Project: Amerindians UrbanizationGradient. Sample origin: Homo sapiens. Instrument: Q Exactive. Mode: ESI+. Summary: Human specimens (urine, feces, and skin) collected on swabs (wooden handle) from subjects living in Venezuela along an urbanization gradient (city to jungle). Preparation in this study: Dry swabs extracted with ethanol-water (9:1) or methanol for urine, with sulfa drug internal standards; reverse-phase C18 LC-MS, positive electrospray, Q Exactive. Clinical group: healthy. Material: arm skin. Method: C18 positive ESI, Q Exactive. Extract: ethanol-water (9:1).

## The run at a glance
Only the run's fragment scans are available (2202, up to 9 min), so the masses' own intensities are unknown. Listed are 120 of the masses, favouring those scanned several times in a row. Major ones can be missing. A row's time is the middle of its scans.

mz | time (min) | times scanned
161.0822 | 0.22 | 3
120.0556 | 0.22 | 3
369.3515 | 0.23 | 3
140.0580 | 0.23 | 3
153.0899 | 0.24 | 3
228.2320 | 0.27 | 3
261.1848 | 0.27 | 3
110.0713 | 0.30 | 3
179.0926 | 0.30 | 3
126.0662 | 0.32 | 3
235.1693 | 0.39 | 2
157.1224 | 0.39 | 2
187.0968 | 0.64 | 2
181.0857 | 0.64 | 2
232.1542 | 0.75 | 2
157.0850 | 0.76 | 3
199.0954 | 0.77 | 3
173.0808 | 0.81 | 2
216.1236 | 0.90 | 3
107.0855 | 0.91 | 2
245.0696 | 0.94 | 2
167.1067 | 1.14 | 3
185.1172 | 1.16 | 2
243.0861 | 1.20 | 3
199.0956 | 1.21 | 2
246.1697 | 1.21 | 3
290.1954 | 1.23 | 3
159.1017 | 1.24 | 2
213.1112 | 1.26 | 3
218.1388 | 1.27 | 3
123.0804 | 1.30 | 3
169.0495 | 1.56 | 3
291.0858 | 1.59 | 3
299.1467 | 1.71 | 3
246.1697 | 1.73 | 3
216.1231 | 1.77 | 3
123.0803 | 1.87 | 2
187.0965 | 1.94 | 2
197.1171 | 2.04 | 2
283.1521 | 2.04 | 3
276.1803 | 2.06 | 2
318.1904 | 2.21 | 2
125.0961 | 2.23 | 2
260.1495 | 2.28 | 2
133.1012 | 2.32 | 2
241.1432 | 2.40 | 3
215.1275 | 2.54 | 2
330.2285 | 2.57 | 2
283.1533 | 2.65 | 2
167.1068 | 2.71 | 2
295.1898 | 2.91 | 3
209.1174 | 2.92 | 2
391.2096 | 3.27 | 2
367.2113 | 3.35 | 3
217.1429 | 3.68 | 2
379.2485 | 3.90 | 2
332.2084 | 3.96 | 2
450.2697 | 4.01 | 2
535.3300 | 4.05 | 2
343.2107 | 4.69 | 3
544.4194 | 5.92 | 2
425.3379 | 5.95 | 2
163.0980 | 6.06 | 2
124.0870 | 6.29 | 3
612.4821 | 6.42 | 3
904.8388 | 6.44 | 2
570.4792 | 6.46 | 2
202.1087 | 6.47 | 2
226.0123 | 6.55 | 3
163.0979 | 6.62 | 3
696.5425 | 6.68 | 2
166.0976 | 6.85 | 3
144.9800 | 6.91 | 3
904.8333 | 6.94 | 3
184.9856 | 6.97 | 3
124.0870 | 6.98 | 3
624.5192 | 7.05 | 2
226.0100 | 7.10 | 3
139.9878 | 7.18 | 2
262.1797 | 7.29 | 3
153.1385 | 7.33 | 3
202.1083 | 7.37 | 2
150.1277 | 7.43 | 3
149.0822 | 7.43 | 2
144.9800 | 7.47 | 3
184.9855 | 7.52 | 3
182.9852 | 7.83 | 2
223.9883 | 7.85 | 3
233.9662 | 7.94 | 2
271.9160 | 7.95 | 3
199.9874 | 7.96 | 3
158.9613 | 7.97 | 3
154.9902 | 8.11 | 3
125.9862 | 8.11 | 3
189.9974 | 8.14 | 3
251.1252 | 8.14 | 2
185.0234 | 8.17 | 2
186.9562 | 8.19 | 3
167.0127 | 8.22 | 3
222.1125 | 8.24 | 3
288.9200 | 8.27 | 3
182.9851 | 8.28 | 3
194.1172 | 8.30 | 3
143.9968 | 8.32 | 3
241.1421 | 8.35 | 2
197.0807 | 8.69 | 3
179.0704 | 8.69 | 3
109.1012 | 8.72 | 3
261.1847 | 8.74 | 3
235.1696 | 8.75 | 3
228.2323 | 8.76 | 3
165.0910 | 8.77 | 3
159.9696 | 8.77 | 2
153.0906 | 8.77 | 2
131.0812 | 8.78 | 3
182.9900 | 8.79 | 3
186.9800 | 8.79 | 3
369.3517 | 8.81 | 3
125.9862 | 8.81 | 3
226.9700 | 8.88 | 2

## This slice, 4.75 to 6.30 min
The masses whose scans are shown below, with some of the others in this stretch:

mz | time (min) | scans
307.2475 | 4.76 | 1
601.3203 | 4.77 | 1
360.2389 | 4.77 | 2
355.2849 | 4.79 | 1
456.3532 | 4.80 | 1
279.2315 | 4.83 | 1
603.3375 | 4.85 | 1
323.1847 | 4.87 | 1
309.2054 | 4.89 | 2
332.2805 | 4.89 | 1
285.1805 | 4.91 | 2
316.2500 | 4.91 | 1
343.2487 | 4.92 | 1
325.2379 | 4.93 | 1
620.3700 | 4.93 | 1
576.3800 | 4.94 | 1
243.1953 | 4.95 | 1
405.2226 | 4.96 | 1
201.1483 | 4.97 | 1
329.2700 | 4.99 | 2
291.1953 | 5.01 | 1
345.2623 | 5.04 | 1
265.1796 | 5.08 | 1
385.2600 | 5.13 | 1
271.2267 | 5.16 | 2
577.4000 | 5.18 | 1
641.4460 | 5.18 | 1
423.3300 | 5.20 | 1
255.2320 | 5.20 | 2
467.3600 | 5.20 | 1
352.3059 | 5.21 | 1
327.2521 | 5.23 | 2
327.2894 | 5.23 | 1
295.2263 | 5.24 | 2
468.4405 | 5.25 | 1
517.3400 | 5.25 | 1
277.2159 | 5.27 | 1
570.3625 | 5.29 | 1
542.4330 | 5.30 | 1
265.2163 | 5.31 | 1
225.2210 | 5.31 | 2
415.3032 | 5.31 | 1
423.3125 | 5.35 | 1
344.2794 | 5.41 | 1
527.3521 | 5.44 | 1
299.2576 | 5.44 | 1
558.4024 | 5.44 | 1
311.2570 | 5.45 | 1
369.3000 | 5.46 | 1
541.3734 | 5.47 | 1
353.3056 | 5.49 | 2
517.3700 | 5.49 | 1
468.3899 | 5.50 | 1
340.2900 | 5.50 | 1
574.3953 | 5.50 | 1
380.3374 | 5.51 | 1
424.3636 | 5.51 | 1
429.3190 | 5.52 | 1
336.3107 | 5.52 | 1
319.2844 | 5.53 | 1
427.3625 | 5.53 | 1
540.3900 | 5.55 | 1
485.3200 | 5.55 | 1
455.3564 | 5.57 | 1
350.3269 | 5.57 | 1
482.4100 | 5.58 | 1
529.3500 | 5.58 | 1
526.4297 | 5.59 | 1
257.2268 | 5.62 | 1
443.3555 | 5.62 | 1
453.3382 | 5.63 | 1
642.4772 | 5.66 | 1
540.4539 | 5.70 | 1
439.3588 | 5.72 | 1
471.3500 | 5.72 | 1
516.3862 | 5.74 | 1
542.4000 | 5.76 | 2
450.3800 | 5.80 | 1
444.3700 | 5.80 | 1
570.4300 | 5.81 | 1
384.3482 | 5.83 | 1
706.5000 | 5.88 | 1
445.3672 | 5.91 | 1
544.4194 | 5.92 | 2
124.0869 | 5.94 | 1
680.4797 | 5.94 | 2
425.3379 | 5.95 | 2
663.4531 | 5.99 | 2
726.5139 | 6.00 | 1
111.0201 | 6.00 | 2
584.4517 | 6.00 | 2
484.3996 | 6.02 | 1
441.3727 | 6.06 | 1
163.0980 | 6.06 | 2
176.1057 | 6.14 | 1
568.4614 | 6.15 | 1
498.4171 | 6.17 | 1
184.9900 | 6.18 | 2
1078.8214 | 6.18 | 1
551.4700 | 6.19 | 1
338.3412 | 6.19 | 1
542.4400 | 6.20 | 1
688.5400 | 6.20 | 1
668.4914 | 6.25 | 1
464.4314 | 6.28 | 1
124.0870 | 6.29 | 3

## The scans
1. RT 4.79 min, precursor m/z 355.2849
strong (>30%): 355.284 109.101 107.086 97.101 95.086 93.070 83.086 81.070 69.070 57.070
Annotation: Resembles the [M+H]+ spectrum of MG 18:1 (m/z 357.2999); the precursor differs by -H2. Ion C21H39O4+, neutral C21H38O4. Suggests two fewer hydrogens (one more ring or double bond). The formula is firmer than the structure.
Annotated peaks:
m/z 355.284 precursor
m/z 109.101 C8H13+
m/z 107.086 C8H11+
m/z 97.101 C7H13+
m/z 95.086 C7H11+
m/z 93.070 C7H9+
m/z 83.086 C6H11+
m/z 81.070 C6H9+
m/z 69.070 C5H9+
m/z 57.070 C4H9+

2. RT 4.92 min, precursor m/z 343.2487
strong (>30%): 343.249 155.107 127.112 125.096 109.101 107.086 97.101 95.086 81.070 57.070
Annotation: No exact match. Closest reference: MG 16:1 ([M+H-H2O]+ 311.2581), shifted by +31.9898 (+O2). That gives C19H35O5+. The formula is firmer than the structure.
Annotated peaks:
m/z 343.249 precursor
m/z 155.107 C9H15O2+
m/z 127.112 C8H15O+
m/z 109.101 C8H13+
m/z 107.086 C8H11+
m/z 97.101 C7H13+
m/z 95.086 C7H11+
m/z 81.070 C6H9+
m/z 57.070 C4H9+

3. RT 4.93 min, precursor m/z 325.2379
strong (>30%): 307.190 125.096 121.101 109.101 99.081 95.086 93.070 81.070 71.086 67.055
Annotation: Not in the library, but it fragments like FA 18:3;O offset by +30.0106 = +CH2O. Formula C19H32O4, [M+H]+. The formula is firmer than the structure.
Annotated peaks:
m/z 109.101 C8H13+
m/z 99.081 C6H11O+
m/z 95.086 C7H11+
m/z 93.070 C7H9+
m/z 81.070 C6H9+
m/z 71.086 C5H11+
m/z 67.055 C5H7+

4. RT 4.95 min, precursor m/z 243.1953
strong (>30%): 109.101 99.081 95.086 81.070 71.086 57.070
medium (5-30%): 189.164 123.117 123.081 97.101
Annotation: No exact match. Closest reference: 9,10-Dihydroxystearic acid, CCCCCCCCC(O)C(O)CCCCCCCC(=O)O ([M+H-H2O]+ 299.2581), shifted by -56.0626 (-C4H8). Ion formula C14H27O3+. The link is tentative.
Annotated peaks:
m/z 189.164 C14H21+ (loss of 3 H2O)
m/z 123.117 C9H15+
m/z 109.101 C8H13+
m/z 99.081 C6H11O+
m/z 97.101 C7H13+
m/z 95.086 C7H11+
m/z 81.070 C6H9+
m/z 71.086 C5H11+
m/z 57.070 C4H9+

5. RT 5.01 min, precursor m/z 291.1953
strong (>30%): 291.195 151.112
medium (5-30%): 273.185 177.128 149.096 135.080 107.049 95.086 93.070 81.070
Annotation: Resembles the [M+H]+ spectrum of FA 18:3;O (m/z 295.2268); the precursor differs by -H4. Ion C18H27O3+, neutral C18H26O3. Treat the relationship as a lead only.
Annotated peaks:
m/z 291.195 precursor
m/z 273.185 C18H25O2+ (loss of H2O)
m/z 151.112 C10H15O+
m/z 107.049 C7H7O+
m/z 95.086 C7H11+
m/z 93.070 C7H9+
m/z 81.070 C6H9+

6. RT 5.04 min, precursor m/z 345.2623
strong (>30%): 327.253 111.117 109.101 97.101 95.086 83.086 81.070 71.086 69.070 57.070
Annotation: Ion C19H37O5+, likely [M+H]+ of C19H36O5; structure open.
Annotated peaks:
m/z 327.253 C19H35O4+ (loss of H2O)
m/z 111.117 C8H15+
m/z 109.101 C8H13+
m/z 97.101 C7H13+
m/z 95.086 C7H11+
m/z 83.086 C6H11+
m/z 81.070 C6H9+
m/z 71.086 C5H11+
m/z 69.070 C5H9+
m/z 57.070 C4H9+

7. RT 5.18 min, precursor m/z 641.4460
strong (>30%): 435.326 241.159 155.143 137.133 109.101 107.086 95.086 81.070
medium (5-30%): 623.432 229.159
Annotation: Ion C32H65O12+; neutral C32H64O12, RDBE 1; structure open.
Annotated peaks:
m/z 241.159 C17H21O+
m/z 229.159 C16H21O+
m/z 155.143 C10H19O+
m/z 137.133 C10H17+
m/z 109.101 C8H13+
m/z 107.086 C8H11+
m/z 95.086 C7H11+
m/z 81.070 C6H9+

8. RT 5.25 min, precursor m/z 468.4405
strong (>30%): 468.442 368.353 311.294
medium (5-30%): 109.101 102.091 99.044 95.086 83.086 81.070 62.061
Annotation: Ion C29H58NO3+, likely [M+H]+ of C29H57NO3; structure open.
Annotated peaks:
m/z 468.442 precursor
m/z 368.353 C23H46NO2+
m/z 311.294 C20H39O2+
m/z 109.101 C8H13+
m/z 102.091 C5H12NO+
m/z 99.044 C5H7O2+
m/z 95.086 C7H11+
m/z 83.086 C6H11+
m/z 81.070 C6H9+
m/z 62.061 C2H8NO+
Possible structures for C29H57NO3 [M+H]+ (probability):
CCCCCCCCCCCCCCCCCC(=O)OCCN1C(C)(C)CC(O)CC1(C)C (29%)
something else (71%)

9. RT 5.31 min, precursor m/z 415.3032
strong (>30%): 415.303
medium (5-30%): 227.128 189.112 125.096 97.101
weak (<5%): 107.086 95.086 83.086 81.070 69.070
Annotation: Formula only (level 4): C23H42O6, [M+H]+.
Annotated peaks:
m/z 415.303 precursor
m/z 227.128 C12H19O4+
m/z 189.112 C9H17O4+
m/z 107.086 C8H11+
m/z 97.101 C7H13+
m/z 95.086 C7H11+
m/z 83.086 C6H11+
m/z 81.070 C6H9+
m/z 69.070 C5H9+

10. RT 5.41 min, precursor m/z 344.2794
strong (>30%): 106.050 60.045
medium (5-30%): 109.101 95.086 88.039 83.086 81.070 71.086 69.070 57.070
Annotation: Tentative: Ser-C16:0 (C19H37NO4, [M+H]+), CCCCCCCCCCCCCCCC(=O)NC(CO)C(=O)O, or a close isomer. Branching and double-bond position are not determined by this spectrum.
Annotated peaks:
m/z 109.101 C8H13+
m/z 106.050 C3H8NO3+
m/z 95.086 C7H11+
m/z 88.039 C3H6NO2+
m/z 83.086 C6H11+
m/z 81.070 C6H9+
m/z 71.086 C5H11+
m/z 69.070 C5H9+
m/z 60.045 C2H6NO+
m/z 57.070 C4H9+

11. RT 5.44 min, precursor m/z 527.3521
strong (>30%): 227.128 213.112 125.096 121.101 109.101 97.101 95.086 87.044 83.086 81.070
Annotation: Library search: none. Tentative formulas, best first: C28H51N2O5S+, score 0.24. By mass alone: 109.101 C8H13+, 97.101 C7H13+, 95.086 C7H11+, 87.044 C4H7O2+, 83.086 C6H11+, 81.070 C6H9+.

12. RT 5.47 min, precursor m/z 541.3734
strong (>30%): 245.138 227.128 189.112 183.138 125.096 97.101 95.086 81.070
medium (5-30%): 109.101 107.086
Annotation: Tentative composition C30H53O8+.
Annotated peaks:
m/z 245.138 C12H21O5+
m/z 227.128 C12H19O4+
m/z 189.112 C9H17O4+
m/z 183.138 C11H19O2+
m/z 109.101 C8H13+
m/z 107.086 C8H11+
m/z 97.101 C7H13+
m/z 95.086 C7H11+
m/z 81.070 C6H9+

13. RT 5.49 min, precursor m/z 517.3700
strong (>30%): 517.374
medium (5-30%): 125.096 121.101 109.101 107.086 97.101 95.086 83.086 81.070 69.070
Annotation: Ion C26H54NaO8+, likely [M+Na]+ of C26H54O8; structure open. This ion alone may not settle the call.
Annotated peaks:
m/z 517.374 precursor
m/z 109.101 C8H13+
m/z 107.086 C8H11+
m/z 97.101 C7H13+
m/z 95.086 C7H11+
m/z 83.086 C6H11+
m/z 81.070 C6H9+
m/z 69.070 C5H9+

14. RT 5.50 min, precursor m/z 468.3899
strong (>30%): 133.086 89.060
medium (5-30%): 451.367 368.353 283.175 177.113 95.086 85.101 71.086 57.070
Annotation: Tentatively Hexaethylene glycol monododecyl ether, CCCCCCCCCCCCOCCOCCOCCOCCOCCOCCO or a related isomer (C24H50O7, [M+NH4]+).
Annotated peaks:
m/z 368.353 C23H46NO2+
m/z 283.175 C12H27O7+
m/z 95.086 C7H11+
m/z 85.101 C6H13+
m/z 71.086 C5H11+
m/z 57.070 C4H9+

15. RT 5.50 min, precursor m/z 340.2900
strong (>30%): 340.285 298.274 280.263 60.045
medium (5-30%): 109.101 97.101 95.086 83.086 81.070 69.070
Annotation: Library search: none. Formula: undetermined. By mass alone: 109.101 C8H13+, 97.101 C7H13+, 95.086 C7H11+, 83.086 C6H11+, 81.070 C6H9+, 69.070 C5H9+, 60.045 C2H6NO+.

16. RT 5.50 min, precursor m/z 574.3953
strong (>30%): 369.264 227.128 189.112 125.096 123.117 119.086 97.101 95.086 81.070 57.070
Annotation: Tentative composition C30H56NO9+.
Annotated peaks:
m/z 369.264 C21H37O5+
m/z 227.128 C12H19O4+
m/z 189.112 C9H17O4+
m/z 123.117 C9H15+
m/z 119.086 C9H11+
m/z 97.101 C7H13+
m/z 95.086 C7H11+
m/z 81.070 C6H9+
m/z 57.070 C4H9+

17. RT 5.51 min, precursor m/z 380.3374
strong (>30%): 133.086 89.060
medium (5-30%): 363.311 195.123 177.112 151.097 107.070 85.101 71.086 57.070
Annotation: [M+NH4]+ of C20H42O5; probably 3,6,9,12-Tetraoxatetracosan-1-ol, CCCCCCCCCCCCOCCOCCOCCOCCO or a near isomer.
Annotated peaks:
m/z 363.311 C20H43O5+ (loss of NH3)
m/z 195.123 C8H19O5+
m/z 151.097 C6H15O4+
m/z 107.070 C4H11O3+
m/z 85.101 C6H13+
m/z 71.086 C5H11+
m/z 57.070 C4H9+

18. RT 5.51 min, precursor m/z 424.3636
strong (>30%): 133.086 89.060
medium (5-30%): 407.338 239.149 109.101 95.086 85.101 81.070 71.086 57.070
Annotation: Tentatively Laureth-5, CCCCCCCCCCCCOCCOCCOCCOCCOCCO or a related isomer (C22H46O6, [M+NH4]+).
Annotated peaks:
m/z 407.338 C22H47O6+ (loss of NH3)
m/z 239.149 C10H23O6+
m/z 109.101 C8H13+
m/z 95.086 C7H11+
m/z 85.101 C6H13+
m/z 81.070 C6H9+
m/z 71.086 C5H11+
m/z 57.070 C4H9+

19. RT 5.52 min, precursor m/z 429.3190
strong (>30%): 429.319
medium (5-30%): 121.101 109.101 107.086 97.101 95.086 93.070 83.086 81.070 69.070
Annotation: Appears at about the same time as scan 18, and the two masses fit one molecule, C22H46O6, as [M+NH4]+ there and [M+Na]+ here. Tentatively Laureth-5, CCCCCCCCCCCCOCCOCCOCCOCCOCCO or a related isomer (C22H46O6, [M+Na]+). This ion alone may not settle the call.
Annotated peaks:
m/z 429.319 precursor
m/z 109.101 C8H13+
m/z 107.086 C8H11+
m/z 97.101 C7H13+
m/z 95.086 C7H11+
m/z 93.070 C7H9+
m/z 83.086 C6H11+
m/z 81.070 C6H9+
m/z 69.070 C5H9+

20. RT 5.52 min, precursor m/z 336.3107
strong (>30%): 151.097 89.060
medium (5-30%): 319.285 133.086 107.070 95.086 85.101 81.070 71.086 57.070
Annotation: [M+NH4]+ of C18H38O4; probably Triethylene Glycol Monododecyl Ether, CCCCCCCCCCCCOCCOCCOCCO or a near isomer. Likely class: Organooxygen compounds.
Annotated peaks:
m/z 319.285 C18H39O4+ (loss of NH3)
m/z 151.097 C6H15O4+
m/z 107.070 C4H11O3+
m/z 95.086 C7H11+
m/z 85.101 C6H13+
m/z 81.070 C6H9+
m/z 71.086 C5H11+
m/z 57.070 C4H9+

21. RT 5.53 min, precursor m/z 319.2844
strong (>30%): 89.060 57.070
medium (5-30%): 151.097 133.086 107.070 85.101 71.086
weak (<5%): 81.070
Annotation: Elutes with scan 20, and together they fit one molecule, C18H38O4, as [M+NH4]+ there and [M+H]+ here. C18H38O4, seen as [M+H]+. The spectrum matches Triethylene Glycol Monododecyl Ether, CCCCCCCCCCCCOCCOCCOCCO (MSI level 2). Branching and double-bond position are not determined by this spectrum.
Annotated peaks:
m/z 151.097 C6H15O4+
m/z 107.070 C4H11O3+
m/z 85.101 C6H13+
m/z 71.086 C5H11+
m/z 57.070 C4H9+

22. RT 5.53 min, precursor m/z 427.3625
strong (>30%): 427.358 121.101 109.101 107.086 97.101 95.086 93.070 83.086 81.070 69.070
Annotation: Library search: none. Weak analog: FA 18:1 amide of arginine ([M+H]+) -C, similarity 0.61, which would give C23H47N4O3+. Tentative formulas, best first: C23H47N4O3+, score 0.60. The first would be C23H46N4O3 as [M+H]+. Assuming C23H47N4O3+: assigned product ions: 109.101 C8H13+, 107.086 C8H11+, 97.101 C7H13+, 95.086 C7H11+, 93.070 C7H9+, 83.086 C6H11+, 81.070 C6H9+, 69.070 C5H9+.

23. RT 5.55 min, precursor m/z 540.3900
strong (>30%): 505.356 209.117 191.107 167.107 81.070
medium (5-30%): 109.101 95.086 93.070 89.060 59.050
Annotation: Tentative composition C30H54NO7+. This scan alone may not settle the call.
Annotated peaks:
m/z 209.117 C12H17O3+
m/z 191.107 C12H15O2+
m/z 167.107 C10H15O2+
m/z 109.101 C8H13+
m/z 95.086 C7H11+
m/z 93.070 C7H9+
m/z 81.070 C6H9+
m/z 59.050 C3H7O+

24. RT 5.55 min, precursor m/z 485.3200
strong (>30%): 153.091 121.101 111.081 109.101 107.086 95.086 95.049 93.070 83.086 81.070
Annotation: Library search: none. Tentative formulas, best first: C25H45N2O7+, score 0.30. By mass alone: 111.081 C7H11O+, 109.101 C8H13+, 107.086 C8H11+, 95.086 C7H11+, 95.049 C6H7O+, 93.070 C7H9+, 83.086 C6H11+, 81.070 C6H9+.

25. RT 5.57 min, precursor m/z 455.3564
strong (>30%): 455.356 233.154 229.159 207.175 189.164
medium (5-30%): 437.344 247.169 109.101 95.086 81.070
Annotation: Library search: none. Tentative formulas, best first: C27H51O3S+, score 0.32. By mass alone: 109.101 C8H13+, 95.086 C7H11+, 81.070 C6H9+.

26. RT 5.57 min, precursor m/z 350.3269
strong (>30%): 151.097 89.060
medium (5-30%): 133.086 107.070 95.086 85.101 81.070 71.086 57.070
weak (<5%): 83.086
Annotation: Tentatively 2-[2-(2-tridecoxyethoxy)ethoxy]ethanol, CCCCCCCCCCCCCOCCOCCOCCO or a related isomer (C19H40O4, [M+NH4]+).
Annotated peaks:
m/z 151.097 C6H15O4+
m/z 107.070 C4H11O3+
m/z 95.086 C7H11+
m/z 85.101 C6H13+
m/z 83.086 C6H11+
m/z 81.070 C6H9+
m/z 71.086 C5H11+
m/z 57.070 C4H9+

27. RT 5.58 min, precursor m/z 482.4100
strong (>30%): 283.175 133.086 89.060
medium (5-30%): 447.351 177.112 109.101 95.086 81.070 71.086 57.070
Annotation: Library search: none. Formula: undetermined. By mass alone: 109.101 C8H13+, 95.086 C7H11+, 89.060 C4H9O2+, 81.070 C6H9+, 71.086 C5H11+, 57.070 C4H9+. Possible markers: 89.060 (polyethylene glycol unit).

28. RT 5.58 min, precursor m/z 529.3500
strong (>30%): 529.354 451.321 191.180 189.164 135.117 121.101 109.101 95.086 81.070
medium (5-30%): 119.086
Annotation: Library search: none. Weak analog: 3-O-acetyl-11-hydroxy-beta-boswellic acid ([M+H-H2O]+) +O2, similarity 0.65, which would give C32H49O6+. Tentative formulas, best first: C32H49O6+, score 0.69; C30H50NaO6+, score 0.22. Assuming C32H49O6+: fragment formulas: 451.321 C30H43O3+, 191.180 C14H23+, 189.164 C14H21+, 135.117 C10H15+, 119.086 C9H11+, 109.101 C8H13+, 95.086 C7H11+, 81.070 C6H9+.

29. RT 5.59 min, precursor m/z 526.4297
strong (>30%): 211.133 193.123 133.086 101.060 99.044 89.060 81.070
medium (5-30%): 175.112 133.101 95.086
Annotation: Ion C27H60NO8+, likely [M+NH4]+ of C27H56O8; structure open. This scan alone may not settle the call.
Annotated peaks:
m/z 211.133 C12H19O3+
m/z 193.123 C12H17O2+
m/z 175.112 C12H15O+
m/z 101.060 C5H9O2+
m/z 99.044 C5H7O2+
m/z 95.086 C7H11+
m/z 81.070 C6H9+
Possible structures for C27H56O8 [M+NH4]+ (probability):
CCCCCCCCCCCCCOCCOCCOCCOCCOCCOCCOCCO (14%)
CCCCCCCCCCCC(C)OCCOCCOCCOCCOCCOCCOCCO (in silico) (7%)
something else (79%)

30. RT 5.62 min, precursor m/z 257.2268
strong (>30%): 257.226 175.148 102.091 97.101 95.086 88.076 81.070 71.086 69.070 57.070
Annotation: Tentative composition C19H29+. Possibly formed in the source.
Annotated peaks:
m/z 257.226 precursor
m/z 175.148 C13H19+ (loss of C6H10)
m/z 97.101 C7H13+
m/z 95.086 C7H11+
m/z 81.070 C6H9+
m/z 71.086 C5H11+
m/z 69.070 C5H9+
m/z 57.070 C4H9+

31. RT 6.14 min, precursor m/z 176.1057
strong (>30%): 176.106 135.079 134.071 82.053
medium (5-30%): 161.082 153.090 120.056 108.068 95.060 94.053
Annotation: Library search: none. Formula: undetermined. By mass alone: 161.082 C8H9N4+, 134.071 C7H8N3+, 120.056 C6H6N3+.

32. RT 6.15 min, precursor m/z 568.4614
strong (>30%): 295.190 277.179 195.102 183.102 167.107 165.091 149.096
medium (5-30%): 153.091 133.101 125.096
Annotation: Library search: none. Formula: undetermined.

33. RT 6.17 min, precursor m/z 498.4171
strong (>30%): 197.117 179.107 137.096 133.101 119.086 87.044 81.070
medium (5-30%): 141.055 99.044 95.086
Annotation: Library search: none. Tentative formulas, best first: C29H56NO5+, score 0.43. By mass alone: 141.055 C7H9O3+, 137.096 C9H13O+, 119.086 C9H11+, 99.044 C5H7O2+, 95.086 C7H11+, 87.044 C4H7O2+, 81.070 C6H9+.

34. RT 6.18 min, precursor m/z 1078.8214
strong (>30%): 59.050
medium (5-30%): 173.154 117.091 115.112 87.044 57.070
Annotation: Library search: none. Formula: undetermined. By mass alone: 173.154 C10H21O2+, 117.091 C6H13O2+, 115.112 C7H15O+, 87.044 C4H7O2+, 59.050 C3H7O+, 57.070 C4H9+.

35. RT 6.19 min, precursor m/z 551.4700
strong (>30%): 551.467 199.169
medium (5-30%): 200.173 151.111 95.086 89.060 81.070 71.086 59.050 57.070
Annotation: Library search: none. Formula: undetermined. By mass alone: 95.086 C7H11+, 89.060 C4H9O2+, 81.070 C6H9+, 71.086 C5H11+, 59.050 C3H7O+, 57.070 C4H9+.

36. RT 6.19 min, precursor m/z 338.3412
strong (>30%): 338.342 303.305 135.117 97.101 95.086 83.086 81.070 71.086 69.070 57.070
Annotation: Ion C22H44NO+, likely [M+H]+ of C22H43NO; structure open.
Annotated peaks:
m/z 338.342 precursor
m/z 303.305 C22H39+ (loss of H2O + NH3)
m/z 135.117 C10H15+
m/z 97.101 C7H13+
m/z 95.086 C7H11+
m/z 83.086 C6H11+
m/z 81.070 C6H9+
m/z 71.086 C5H11+
m/z 69.070 C5H9+
m/z 57.070 C4H9+

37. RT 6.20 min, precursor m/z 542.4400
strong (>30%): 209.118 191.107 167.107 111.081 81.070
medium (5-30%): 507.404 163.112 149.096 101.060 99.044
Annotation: Tentative composition C31H60NO6+. This scan alone may not settle the call.
Annotated peaks:
m/z 507.404 C31H55O5+ (loss of H2O + NH3)
m/z 209.118 C12H17O3+
m/z 191.107 C12H15O2+
m/z 167.107 C10H15O2+
m/z 163.112 C11H15O+
m/z 111.081 C7H11O+
m/z 101.060 C5H9O2+
m/z 99.044 C5H7O2+
m/z 81.070 C6H9+

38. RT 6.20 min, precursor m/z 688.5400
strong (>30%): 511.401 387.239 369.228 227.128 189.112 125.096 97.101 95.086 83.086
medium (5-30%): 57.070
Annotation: Tentative composition C38H74NO9+.
Annotated peaks:
m/z 511.401 C30H55O6+
m/z 387.239 C20H35O7+
m/z 369.228 C20H33O6+
m/z 227.128 C12H19O4+
m/z 189.112 C9H17O4+
m/z 97.101 C7H13+
m/z 95.086 C7H11+
m/z 83.086 C6H11+
m/z 57.070 C4H9+

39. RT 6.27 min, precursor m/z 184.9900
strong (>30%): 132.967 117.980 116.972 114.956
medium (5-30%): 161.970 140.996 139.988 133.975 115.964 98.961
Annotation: Reads as inorganic or metal-containing ion.

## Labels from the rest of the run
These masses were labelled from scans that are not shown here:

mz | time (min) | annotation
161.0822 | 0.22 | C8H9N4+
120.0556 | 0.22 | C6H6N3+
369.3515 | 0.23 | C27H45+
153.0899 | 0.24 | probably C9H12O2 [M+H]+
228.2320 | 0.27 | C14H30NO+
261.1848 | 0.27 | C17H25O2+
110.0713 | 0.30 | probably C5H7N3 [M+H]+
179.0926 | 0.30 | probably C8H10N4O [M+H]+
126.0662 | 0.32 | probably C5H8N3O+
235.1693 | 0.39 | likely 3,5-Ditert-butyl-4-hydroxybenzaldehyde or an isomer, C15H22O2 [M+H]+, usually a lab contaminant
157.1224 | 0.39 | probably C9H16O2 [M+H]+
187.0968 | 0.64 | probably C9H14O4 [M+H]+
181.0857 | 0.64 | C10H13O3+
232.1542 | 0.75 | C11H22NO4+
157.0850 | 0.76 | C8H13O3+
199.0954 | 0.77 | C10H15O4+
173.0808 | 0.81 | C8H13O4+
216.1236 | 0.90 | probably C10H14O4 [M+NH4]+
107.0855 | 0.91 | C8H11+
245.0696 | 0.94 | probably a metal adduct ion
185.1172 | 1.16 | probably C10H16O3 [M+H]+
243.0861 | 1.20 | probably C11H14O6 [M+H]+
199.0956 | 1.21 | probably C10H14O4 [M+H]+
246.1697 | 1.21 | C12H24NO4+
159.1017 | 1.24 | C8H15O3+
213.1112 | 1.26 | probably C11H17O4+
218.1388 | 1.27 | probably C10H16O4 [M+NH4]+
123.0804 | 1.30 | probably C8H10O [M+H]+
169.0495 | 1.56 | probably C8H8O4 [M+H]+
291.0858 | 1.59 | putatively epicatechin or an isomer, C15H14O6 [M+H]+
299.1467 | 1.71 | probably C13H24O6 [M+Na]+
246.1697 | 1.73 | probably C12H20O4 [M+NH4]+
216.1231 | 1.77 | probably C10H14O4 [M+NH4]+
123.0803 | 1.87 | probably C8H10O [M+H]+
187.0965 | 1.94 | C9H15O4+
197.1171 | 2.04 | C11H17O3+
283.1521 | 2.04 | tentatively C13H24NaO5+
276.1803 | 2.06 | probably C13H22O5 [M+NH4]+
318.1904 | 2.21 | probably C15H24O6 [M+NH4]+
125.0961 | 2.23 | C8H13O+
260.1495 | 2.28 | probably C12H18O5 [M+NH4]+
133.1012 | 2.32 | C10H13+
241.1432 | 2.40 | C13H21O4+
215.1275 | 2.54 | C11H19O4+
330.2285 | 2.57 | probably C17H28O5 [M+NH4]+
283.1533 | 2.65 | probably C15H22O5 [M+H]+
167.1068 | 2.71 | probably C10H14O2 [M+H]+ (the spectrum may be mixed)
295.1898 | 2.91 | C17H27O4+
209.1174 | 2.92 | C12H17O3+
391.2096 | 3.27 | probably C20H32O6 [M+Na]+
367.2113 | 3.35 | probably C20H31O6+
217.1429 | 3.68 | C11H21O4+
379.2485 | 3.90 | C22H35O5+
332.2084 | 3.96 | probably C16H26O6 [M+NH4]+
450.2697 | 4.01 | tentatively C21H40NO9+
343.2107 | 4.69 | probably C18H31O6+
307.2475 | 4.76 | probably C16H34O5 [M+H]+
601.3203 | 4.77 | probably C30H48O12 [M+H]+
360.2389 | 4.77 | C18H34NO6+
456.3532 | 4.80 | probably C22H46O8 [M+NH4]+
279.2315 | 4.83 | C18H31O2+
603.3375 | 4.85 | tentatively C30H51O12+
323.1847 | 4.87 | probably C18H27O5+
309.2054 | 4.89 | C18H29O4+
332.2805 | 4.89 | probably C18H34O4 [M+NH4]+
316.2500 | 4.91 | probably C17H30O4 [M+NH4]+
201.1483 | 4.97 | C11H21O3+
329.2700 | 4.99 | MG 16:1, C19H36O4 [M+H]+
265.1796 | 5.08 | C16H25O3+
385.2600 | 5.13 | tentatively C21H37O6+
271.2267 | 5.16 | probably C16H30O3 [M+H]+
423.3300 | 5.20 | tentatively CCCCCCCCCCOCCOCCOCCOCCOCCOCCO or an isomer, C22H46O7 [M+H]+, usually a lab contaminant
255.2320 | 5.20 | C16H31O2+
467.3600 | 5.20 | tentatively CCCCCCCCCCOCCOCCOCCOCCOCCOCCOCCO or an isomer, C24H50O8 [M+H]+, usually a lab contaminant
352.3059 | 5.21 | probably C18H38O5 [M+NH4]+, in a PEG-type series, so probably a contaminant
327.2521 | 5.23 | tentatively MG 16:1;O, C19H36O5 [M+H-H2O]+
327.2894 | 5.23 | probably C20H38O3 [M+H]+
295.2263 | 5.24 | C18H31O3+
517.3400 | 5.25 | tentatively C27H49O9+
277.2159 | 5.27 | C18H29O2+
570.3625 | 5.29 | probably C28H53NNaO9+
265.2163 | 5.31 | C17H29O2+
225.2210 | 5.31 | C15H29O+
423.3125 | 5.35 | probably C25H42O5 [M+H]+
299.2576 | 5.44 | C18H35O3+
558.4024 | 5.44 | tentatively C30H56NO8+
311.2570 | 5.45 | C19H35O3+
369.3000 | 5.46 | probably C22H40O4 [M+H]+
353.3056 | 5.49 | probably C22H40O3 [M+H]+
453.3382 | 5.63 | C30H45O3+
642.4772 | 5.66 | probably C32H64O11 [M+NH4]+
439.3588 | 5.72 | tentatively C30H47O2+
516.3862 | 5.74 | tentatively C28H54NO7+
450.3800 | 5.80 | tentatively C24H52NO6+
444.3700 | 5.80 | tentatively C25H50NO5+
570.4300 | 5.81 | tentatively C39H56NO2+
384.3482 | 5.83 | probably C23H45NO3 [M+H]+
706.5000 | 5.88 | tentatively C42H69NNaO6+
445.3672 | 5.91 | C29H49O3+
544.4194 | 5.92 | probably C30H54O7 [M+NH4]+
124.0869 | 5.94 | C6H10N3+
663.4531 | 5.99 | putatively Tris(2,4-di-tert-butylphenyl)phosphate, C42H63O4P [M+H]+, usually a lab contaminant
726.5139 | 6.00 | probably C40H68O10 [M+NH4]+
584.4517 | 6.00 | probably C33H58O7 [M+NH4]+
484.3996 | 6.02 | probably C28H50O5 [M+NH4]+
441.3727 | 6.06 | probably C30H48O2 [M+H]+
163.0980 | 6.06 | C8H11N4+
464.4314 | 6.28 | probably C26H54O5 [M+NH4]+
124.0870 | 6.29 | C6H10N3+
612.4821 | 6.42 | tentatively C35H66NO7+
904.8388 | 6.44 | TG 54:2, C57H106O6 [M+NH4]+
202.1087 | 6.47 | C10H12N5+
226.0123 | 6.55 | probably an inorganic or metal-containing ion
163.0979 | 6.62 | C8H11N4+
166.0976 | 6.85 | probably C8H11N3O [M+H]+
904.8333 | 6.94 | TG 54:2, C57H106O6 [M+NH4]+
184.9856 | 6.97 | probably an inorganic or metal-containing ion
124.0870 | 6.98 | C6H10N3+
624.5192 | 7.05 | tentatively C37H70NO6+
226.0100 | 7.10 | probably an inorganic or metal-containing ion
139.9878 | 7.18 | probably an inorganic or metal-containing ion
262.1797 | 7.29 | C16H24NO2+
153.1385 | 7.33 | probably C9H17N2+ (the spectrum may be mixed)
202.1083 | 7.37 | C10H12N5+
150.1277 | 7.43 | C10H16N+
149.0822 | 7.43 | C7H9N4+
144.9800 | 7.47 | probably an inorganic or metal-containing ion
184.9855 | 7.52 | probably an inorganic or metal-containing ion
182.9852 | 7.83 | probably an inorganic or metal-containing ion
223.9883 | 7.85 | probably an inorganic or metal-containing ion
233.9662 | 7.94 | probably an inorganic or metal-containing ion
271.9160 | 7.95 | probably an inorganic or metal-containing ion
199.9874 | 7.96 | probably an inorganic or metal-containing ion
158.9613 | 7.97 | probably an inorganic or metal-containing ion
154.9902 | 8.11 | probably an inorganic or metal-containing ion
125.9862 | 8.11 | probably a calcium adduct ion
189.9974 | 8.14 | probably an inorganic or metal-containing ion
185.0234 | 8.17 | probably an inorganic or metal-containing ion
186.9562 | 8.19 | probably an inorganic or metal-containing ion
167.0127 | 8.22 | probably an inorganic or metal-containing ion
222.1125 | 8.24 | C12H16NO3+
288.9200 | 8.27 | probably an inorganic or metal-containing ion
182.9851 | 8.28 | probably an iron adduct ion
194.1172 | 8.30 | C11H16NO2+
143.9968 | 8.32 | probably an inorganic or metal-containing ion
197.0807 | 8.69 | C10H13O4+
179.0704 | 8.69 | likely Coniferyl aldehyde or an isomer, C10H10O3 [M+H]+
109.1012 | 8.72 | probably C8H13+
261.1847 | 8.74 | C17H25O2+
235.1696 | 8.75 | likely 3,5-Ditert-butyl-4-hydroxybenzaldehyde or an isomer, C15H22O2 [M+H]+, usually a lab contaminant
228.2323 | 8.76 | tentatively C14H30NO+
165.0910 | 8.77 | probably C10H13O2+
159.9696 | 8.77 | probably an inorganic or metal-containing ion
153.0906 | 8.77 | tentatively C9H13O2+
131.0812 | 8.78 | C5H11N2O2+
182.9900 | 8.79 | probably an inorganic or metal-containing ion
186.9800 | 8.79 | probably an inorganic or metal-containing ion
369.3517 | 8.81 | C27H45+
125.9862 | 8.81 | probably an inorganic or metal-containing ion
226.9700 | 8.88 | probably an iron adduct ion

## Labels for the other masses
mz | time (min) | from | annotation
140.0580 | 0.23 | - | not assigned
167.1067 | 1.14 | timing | probably [M+H-H2O]+ of the molecule that gives 185.1172 (C10H16O3)
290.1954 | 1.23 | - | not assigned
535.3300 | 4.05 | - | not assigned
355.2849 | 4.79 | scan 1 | probably C21H38O4 [M+H]+
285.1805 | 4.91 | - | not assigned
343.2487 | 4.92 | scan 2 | C19H35O5+
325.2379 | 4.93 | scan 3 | probably C19H32O4 [M+H]+
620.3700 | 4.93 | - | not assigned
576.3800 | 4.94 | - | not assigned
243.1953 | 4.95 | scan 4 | C14H27O3+
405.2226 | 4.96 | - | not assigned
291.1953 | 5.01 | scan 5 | probably C18H26O3 [M+H]+
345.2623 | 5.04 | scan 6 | probably C19H36O5 [M+H]+
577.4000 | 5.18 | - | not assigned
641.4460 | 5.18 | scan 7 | C32H65O12+
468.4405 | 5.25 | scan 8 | probably C29H57NO3 [M+H]+
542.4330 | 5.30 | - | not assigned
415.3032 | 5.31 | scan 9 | probably C23H42O6 [M+H]+
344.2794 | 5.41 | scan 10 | tentatively Ser-C16:0 or an isomer, C19H37NO4 [M+H]+
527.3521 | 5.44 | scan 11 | not assigned
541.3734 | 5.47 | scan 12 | tentatively C30H53O8+
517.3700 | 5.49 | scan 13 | probably C26H54O8 [M+Na]+
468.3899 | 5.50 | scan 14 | tentatively Hexaethylene glycol monododecyl ether or an isomer, C24H50O7 [M+NH4]+, usually a lab contaminant
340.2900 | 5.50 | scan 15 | not assigned
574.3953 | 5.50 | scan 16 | tentatively C30H56NO9+
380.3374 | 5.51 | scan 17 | likely 3,6,9,12-Tetraoxatetracosan-1-ol or an isomer, C20H42O5 [M+NH4]+, usually a lab contaminant
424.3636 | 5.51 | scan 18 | tentatively Laureth-5 or an isomer, C22H46O6 [M+NH4]+, usually a lab contaminant
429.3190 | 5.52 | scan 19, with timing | probably [M+Na]+ of the molecule that gives 424.3636 (tentatively Laureth-5 or an isomer), usually a lab contaminant
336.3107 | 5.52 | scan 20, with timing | probably [M+NH4]+ of the molecule that gives 319.2844 (putatively Triethylene Glycol Monododecyl Ether or an isomer), usually a lab contaminant
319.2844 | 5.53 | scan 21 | putatively Triethylene Glycol Monododecyl Ether or an isomer, C18H38O4 [M+H]+, usually a lab contaminant
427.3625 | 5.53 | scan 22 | not assigned
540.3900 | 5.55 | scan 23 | tentatively C30H54NO7+
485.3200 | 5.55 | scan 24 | not assigned
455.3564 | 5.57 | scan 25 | not assigned
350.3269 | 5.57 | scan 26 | tentatively 2-[2-(2-tridecoxyethoxy)ethoxy]ethanol or an isomer, C19H40O4 [M+NH4]+, usually a lab contaminant
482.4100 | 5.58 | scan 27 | not assigned
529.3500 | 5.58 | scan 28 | not assigned
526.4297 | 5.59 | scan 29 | probably C27H56O8 [M+NH4]+
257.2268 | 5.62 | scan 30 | tentatively C19H29+
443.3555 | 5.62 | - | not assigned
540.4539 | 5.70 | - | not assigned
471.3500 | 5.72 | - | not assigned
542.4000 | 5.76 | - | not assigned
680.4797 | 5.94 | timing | probably [M+NH4]+ of the molecule that gives 663.4531 (putatively Tris(2,4-di-tert-butylphenyl)phosphate), usually a lab contaminant
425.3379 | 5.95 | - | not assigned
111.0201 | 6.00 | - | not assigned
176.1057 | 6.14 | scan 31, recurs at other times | not assigned (perhaps background, or a peak's tail)
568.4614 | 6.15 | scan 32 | not assigned
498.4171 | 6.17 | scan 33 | not assigned
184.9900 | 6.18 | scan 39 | probably an inorganic or metal-containing ion
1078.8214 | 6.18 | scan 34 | not assigned
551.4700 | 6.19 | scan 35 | not assigned
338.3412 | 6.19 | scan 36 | probably C22H43NO [M+H]+
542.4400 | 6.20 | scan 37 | tentatively C31H60NO6+
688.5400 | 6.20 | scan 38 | tentatively C38H74NO9+
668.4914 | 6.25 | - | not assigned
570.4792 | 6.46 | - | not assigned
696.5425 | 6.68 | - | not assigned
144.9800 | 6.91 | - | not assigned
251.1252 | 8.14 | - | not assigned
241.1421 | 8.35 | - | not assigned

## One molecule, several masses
- At 1.16 min, 2 masses probably come from one molecule, C10H16O3: 185.1172 [M+H]+ and 167.1067 [M+H-H2O]+.
- At 5.51 min, 2 masses probably come from one molecule, tentatively Laureth-5 or an isomer (C22H46O6), usually a lab contaminant: 424.3636 [M+NH4]+ and 429.3190 [M+Na]+.
- At 5.53 min, 2 masses probably come from one molecule, putatively Triethylene Glycol Monododecyl Ether or an isomer (C18H38O4), usually a lab contaminant: 319.2844 [M+H]+ and 336.3107 [M+NH4]+.
- At 5.99 min, 2 masses probably come from one molecule, putatively Tris(2,4-di-tert-butylphenyl)phosphate (C42H63O4P), usually a lab contaminant: 663.4531 [M+H]+ and 680.4797 [M+NH4]+.